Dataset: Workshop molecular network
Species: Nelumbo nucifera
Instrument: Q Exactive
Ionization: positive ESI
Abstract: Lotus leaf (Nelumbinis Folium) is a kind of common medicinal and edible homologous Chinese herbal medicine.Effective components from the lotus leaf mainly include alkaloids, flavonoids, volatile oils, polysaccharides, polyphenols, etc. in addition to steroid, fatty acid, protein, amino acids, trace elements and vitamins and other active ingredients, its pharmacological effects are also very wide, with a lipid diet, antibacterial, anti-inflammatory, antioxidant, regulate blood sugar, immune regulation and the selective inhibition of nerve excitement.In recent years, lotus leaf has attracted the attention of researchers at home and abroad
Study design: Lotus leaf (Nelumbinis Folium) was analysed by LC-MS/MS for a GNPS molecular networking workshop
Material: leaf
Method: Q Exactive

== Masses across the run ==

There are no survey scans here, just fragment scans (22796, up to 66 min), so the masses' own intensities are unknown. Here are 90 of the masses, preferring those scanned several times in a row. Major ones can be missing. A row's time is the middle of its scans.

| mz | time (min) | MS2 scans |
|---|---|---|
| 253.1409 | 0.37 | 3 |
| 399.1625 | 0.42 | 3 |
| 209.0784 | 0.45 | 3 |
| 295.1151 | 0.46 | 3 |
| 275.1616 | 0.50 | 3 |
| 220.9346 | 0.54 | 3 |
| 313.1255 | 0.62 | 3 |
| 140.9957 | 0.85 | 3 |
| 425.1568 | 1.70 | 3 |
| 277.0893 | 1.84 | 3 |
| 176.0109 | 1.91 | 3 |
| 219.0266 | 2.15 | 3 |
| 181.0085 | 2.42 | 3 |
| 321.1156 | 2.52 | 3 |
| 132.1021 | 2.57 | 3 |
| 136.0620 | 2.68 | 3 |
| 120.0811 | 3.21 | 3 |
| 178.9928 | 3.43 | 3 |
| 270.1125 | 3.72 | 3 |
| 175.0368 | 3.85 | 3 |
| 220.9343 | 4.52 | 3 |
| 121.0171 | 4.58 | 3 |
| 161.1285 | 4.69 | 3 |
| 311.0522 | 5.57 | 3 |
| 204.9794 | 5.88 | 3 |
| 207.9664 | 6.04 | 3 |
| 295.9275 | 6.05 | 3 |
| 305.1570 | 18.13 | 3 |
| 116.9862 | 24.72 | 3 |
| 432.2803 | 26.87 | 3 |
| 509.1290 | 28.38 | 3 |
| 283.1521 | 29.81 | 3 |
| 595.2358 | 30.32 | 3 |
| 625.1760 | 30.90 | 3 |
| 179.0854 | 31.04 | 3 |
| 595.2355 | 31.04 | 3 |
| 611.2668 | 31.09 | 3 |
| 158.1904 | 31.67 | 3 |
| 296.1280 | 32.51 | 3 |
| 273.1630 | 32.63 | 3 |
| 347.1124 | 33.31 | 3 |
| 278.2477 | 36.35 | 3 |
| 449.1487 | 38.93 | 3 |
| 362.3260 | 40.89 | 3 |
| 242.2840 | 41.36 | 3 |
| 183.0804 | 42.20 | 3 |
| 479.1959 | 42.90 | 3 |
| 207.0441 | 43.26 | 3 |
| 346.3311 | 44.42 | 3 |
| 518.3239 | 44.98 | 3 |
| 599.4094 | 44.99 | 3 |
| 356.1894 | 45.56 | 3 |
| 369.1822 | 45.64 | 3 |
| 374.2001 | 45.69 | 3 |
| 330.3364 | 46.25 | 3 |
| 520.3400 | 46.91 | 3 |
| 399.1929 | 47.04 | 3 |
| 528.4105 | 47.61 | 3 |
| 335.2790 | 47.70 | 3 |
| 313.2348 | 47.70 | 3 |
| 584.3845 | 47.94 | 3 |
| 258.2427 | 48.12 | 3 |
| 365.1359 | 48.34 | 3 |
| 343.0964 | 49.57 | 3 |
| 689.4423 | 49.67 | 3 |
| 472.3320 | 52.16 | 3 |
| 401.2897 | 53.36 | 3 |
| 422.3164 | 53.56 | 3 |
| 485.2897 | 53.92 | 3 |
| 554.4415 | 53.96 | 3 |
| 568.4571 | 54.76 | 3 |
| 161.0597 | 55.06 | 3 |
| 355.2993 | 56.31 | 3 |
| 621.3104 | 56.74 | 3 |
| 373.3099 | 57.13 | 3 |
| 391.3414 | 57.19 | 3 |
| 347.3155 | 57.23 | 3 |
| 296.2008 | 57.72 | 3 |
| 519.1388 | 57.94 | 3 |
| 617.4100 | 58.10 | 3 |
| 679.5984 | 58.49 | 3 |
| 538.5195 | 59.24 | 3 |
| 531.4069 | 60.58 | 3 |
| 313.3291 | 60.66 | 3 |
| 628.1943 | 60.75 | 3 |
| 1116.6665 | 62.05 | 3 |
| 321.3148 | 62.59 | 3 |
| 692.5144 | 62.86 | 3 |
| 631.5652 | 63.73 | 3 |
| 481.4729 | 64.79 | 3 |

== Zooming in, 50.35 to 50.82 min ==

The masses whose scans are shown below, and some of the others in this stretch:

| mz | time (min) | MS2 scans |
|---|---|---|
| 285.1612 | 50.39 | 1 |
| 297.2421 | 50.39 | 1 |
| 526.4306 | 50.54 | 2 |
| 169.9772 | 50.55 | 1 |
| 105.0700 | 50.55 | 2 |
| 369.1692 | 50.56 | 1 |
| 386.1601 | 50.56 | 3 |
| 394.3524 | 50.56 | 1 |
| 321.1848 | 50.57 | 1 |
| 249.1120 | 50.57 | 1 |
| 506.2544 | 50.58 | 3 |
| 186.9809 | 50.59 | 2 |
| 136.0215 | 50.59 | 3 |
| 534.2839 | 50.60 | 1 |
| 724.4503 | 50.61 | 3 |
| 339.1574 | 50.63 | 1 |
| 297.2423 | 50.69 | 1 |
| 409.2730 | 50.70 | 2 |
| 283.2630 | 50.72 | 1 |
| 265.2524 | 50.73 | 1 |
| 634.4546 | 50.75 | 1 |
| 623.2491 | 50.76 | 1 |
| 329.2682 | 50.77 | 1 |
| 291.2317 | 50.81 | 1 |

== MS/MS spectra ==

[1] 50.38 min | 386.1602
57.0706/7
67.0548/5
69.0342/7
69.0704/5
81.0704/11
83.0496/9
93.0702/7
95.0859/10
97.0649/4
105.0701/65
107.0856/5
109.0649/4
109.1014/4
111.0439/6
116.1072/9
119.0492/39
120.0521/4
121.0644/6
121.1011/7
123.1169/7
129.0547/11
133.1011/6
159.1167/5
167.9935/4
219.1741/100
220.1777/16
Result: Ion formula probably C22H28NOS2+.
Assigned peaks:
  m/z 57.0706 C4H9+
  m/z 67.0548 C5H7+
  m/z 69.0342 C4H5O+
  m/z 69.0704 C5H9+
  m/z 81.0704 C6H9+
  m/z 83.0496 C5H7O+
  m/z 93.0702 C7H9+
  m/z 95.0859 C7H11+
  m/z 97.0649 C6H9O+
  m/z 105.0701 C8H9+
  m/z 107.0856 C8H11+
  m/z 109.0649 C7H9O+
  m/z 109.1014 C8H13+
  m/z 116.1072 C6H14NO+
  m/z 119.0492 C8H7O+
  m/z 121.0644 C8H9O+
  m/z 121.1011 C9H13+
  m/z 123.1169 C9H15+
  m/z 133.1011 C10H13+
  m/z 159.1167 C12H15+
  m/z 167.9935 C7H6NS2+
  m/z 219.1741 C15H23O+

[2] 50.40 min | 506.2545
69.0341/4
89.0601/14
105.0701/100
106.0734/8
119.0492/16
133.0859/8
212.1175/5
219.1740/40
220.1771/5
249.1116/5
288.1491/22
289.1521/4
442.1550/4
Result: By mass alone: 133.0859 C6H13O3+, 105.0701 C8H9+, 89.0601 C4H9O2+.

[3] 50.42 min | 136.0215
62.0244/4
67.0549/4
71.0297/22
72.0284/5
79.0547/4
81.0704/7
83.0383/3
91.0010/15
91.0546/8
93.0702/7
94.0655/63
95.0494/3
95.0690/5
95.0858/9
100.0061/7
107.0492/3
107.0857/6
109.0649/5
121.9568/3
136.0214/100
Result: Ion formula probably C7H6NS+. This spectrum alone may not be enough to confirm it. Some main peaks are unassigned, so the spectrum may be mixed.

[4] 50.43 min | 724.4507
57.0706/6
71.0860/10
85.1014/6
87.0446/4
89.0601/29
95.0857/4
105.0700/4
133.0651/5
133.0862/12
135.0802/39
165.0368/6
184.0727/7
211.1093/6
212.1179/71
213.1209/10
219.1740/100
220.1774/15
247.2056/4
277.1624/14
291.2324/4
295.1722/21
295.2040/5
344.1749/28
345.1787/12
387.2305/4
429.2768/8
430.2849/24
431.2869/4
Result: By mass alone: 135.0802 C9H11O+, 133.0862 C6H13O3+, 89.0601 C4H9O2+, 85.1014 C6H13+, 71.0860 C5H11+.

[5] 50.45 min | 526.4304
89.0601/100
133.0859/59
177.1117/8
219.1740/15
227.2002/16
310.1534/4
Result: Ion formula probably C27H60NO8+.
Ranked candidates for C27H56O8 [M+NH4]+:
  CCCCCCCCCCCCCOCCOCCOCCOCCOCCOCCOCCO, p=0.44
  CC(C)CCCCCCCCCCOCCOCCOCCOCCOCCOCCOCCO, p=0.03
  not listed, p=0.53
Assigned peaks:
  m/z 219.1740 C15H23O+
  m/z 227.2002 C14H27O2+

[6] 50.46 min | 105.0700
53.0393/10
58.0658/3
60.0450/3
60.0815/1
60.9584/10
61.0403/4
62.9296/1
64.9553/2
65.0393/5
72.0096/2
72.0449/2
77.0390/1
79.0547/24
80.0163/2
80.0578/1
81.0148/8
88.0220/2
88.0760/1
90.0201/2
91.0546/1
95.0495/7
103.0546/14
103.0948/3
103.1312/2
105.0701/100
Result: Composition C8H9+; not identified further. May be an in-source fragment.

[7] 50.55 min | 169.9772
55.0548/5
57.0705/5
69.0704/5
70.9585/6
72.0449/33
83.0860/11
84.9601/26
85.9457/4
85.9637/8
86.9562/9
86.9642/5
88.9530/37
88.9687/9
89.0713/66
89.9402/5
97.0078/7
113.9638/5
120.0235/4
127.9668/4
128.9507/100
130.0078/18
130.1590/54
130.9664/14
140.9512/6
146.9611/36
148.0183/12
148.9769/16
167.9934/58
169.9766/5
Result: Reads as inorganic or metal-containing ion.

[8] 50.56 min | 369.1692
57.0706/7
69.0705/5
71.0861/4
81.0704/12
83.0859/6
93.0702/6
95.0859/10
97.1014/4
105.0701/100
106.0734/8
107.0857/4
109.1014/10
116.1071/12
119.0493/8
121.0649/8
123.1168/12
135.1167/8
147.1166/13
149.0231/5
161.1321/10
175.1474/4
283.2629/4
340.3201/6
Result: Composition C22H25O5+; not identified further.
Ranked candidates for C22H24O5 [M+H]+:
  Cc1ccc(C2OCC3OC4COC(c5ccc(C)cc5)OC4C3O2)cc1 (in silico), p=0.07
  Cc1ccc(COC2COC3C(OC(=O)c4ccc(C)cc4)COC23)cc1, p=0.06
  Cc1ccc(C2OCC3OCC4OC(c5ccc(C)cc5)OC4C3O2)cc1 (in silico), p=0.03
  not listed, p=0.84
Assigned peaks:
  m/z 57.0706 C4H9+
  m/z 69.0705 C5H9+
  m/z 71.0861 C5H11+
  m/z 81.0704 C6H9+
  m/z 83.0859 C6H11+
  m/z 93.0702 C7H9+
  m/z 95.0859 C7H11+
  m/z 97.1014 C7H13+
  m/z 105.0701 C8H9+
  m/z 107.0857 C8H11+
  m/z 109.1014 C8H13+
  m/z 119.0493 C8H7O+
  m/z 121.0649 C8H9O+
  m/z 123.1168 C9H15+
  m/z 135.1167 C10H15+
  m/z 147.1166 C11H15+
  m/z 149.0231 C8H5O3+
  m/z 161.1321 C12H17+
  m/z 175.1474 C13H19+

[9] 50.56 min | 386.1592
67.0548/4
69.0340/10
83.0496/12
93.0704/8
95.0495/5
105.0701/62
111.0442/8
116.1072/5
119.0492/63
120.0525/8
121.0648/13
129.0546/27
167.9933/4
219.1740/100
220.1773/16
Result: Composition C22H28NOS2+; not identified further.
Assigned peaks:
  m/z 67.0548 C5H7+
  m/z 69.0340 C4H5O+
  m/z 83.0496 C5H7O+
  m/z 93.0704 C7H9+
  m/z 95.0495 C6H7O+
  m/z 105.0701 C8H9+
  m/z 116.1072 C6H14NO+
  m/z 119.0492 C8H7O+
  m/z 121.0648 C8H9O+
  m/z 167.9933 C7H6NS2+
  m/z 219.1740 C15H23O+

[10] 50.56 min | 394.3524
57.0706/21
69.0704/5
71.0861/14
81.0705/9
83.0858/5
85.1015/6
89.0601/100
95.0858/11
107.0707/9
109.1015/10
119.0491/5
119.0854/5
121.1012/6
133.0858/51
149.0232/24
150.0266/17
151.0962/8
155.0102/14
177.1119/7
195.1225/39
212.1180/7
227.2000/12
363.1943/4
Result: Ion formula probably C21H48NO5+.
Ranked candidates for C21H44O5 [M+NH4]+:
  2-[2-[2-(2-tridecoxyethoxy)ethoxy]ethoxy]ethanol, CCCCCCCCCCCCCOCCOCCOCCOCCO, p=0.30
  not listed, p=0.70
Assigned peaks:
  m/z 57.0706 C4H9+
  m/z 69.0704 C5H9+
  m/z 71.0861 C5H11+
  m/z 81.0705 C6H9+
  m/z 83.0858 C6H11+
  m/z 85.1015 C6H13+
  m/z 95.0858 C7H11+
  m/z 107.0707 C4H11O3+
  m/z 109.1015 C8H13+
  m/z 119.0854 C9H11+
  m/z 121.1012 C9H13+
  m/z 151.0962 C6H15O4+
  m/z 195.1225 C8H19O5+

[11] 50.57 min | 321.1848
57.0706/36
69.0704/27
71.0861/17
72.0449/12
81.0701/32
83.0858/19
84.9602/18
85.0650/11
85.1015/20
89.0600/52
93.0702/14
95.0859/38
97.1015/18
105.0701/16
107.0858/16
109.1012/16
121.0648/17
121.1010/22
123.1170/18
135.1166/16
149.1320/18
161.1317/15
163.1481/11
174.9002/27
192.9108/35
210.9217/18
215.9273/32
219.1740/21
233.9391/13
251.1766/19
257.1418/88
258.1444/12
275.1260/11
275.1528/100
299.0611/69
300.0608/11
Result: By mass alone: 163.1481 C12H19+, 135.1166 C10H15+, 123.1170 C9H15+, 121.1010 C9H13+, 121.0648 C8H9O+, 109.1012 C8H13+, 107.0858 C8H11+, 105.0701 C8H9+, 97.1015 C7H13+, 95.0859 C7H11+, 93.0702 C7H9+, 89.0600 C4H9O2+, 85.1015 C6H13+, 85.0650 C5H9O+, 83.0858 C6H11+, 81.0701 C6H9+, 72.0449 C3H6NO+, 71.0861 C5H11+, 69.0704 C5H9+.

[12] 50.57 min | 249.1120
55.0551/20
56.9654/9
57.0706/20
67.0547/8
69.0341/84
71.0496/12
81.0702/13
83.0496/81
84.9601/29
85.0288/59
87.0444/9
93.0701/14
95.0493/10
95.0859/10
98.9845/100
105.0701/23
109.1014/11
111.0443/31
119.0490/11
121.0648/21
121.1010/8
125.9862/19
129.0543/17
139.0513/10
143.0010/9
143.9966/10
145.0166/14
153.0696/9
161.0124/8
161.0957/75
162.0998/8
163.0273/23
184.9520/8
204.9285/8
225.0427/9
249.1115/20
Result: Ion formula probably C14H17O4+.
Assigned peaks:
  m/z 55.0551 C4H7+
  m/z 57.0706 C4H9+
  m/z 67.0547 C5H7+
  m/z 69.0341 C4H5O+
  m/z 71.0496 C4H7O+
  m/z 81.0702 C6H9+
  m/z 83.0496 C5H7O+
  m/z 85.0288 C4H5O2+
  m/z 87.0444 C4H7O2+
  m/z 93.0701 C7H9+
  m/z 95.0493 C6H7O+
  m/z 95.0859 C7H11+
  m/z 105.0701 C8H9+
  m/z 109.1014 C8H13+
  m/z 111.0443 C6H7O2+
  m/z 119.0490 C8H7O+
  m/z 121.0648 C8H9O+
  m/z 121.1010 C9H13+
  m/z 129.0543 C6H9O3+
  m/z 153.0696 C12H9+
  m/z 161.0957 C11H13O+
  m/z 249.1115 C14H17O4+ precursor

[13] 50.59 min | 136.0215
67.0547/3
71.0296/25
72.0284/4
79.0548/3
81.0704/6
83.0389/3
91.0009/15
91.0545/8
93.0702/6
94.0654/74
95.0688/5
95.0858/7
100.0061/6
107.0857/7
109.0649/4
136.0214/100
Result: Ion formula probably C7H6NS+. This spectrum alone may not be enough to confirm it. Some main peaks are unassigned, so the spectrum may be mixed.

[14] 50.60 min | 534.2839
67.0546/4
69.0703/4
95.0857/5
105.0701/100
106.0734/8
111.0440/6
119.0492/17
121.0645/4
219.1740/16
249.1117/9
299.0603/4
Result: By mass alone: 111.0440 C6H7O2+, 105.0701 C8H9+, 95.0857 C7H11+. Candidate ion formulas, none certain: C24H44N3O8S+ 0.14.

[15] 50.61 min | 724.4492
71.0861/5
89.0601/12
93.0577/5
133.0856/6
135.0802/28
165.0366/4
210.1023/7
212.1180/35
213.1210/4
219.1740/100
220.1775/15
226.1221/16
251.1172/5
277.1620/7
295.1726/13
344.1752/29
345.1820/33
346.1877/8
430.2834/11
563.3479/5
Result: By mass alone: 135.0802 C9H11O+, 133.0856 C6H13O3+, 89.0601 C4H9O2+.

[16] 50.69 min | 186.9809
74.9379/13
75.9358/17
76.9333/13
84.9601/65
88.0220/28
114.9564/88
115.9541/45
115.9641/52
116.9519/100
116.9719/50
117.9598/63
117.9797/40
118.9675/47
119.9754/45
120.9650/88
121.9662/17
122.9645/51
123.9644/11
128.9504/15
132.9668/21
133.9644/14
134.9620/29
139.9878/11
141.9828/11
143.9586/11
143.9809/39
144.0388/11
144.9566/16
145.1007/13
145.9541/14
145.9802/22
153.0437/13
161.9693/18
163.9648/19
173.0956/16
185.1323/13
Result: Reads as inorganic or metal-containing ion.

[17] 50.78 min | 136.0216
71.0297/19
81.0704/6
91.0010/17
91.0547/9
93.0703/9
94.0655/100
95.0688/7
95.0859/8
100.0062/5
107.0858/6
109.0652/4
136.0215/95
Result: Ion formula probably C7H6NS+. This spectrum alone may not be enough to confirm it. Some main peaks are unassigned, so the spectrum may be mixed.

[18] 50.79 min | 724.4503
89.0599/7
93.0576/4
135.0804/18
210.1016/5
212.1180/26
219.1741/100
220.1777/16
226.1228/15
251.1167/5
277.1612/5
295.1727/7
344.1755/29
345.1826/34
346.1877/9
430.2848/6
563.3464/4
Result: By mass alone: 135.0804 C9H11O+, 89.0599 C4H9O2+.

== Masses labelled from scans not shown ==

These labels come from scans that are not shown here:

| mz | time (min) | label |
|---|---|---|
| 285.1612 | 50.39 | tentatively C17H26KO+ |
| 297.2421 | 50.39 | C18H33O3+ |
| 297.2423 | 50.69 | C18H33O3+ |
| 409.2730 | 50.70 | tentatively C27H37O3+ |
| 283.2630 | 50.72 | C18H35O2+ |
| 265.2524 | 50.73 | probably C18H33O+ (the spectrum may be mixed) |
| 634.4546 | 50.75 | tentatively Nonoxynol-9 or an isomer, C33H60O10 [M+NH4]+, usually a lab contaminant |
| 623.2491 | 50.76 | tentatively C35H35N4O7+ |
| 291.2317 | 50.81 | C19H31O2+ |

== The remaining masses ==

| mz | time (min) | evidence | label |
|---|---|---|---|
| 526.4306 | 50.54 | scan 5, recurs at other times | tentatively C27H60NO8+ (perhaps background, or a peak's tail) |
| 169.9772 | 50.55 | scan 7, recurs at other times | probably an inorganic or metal-containing ion (perhaps background, or a peak's tail) |
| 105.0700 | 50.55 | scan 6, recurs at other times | probably C8H9+ (perhaps background, or a peak's tail) |
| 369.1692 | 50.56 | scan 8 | C22H25O5+ |
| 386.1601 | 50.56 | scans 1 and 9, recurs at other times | tentatively C22H28NOS2+ (perhaps background, or a peak's tail) |
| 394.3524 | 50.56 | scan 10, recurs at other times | tentatively C21H48NO5+ (perhaps background, or a peak's tail) |
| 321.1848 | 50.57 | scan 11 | unlabelled |
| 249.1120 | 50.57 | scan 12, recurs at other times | tentatively C14H17O4+ (perhaps background, or a peak's tail) |
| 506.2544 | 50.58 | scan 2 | unlabelled |
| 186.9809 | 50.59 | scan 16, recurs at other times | probably an inorganic or metal-containing ion (perhaps background, or a peak's tail) |
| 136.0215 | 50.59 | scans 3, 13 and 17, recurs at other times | tentatively C7H6NS+ (the spectrum may be mixed) (perhaps background, or a peak's tail) |
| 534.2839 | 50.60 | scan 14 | unlabelled |
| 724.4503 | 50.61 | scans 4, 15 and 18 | unlabelled |
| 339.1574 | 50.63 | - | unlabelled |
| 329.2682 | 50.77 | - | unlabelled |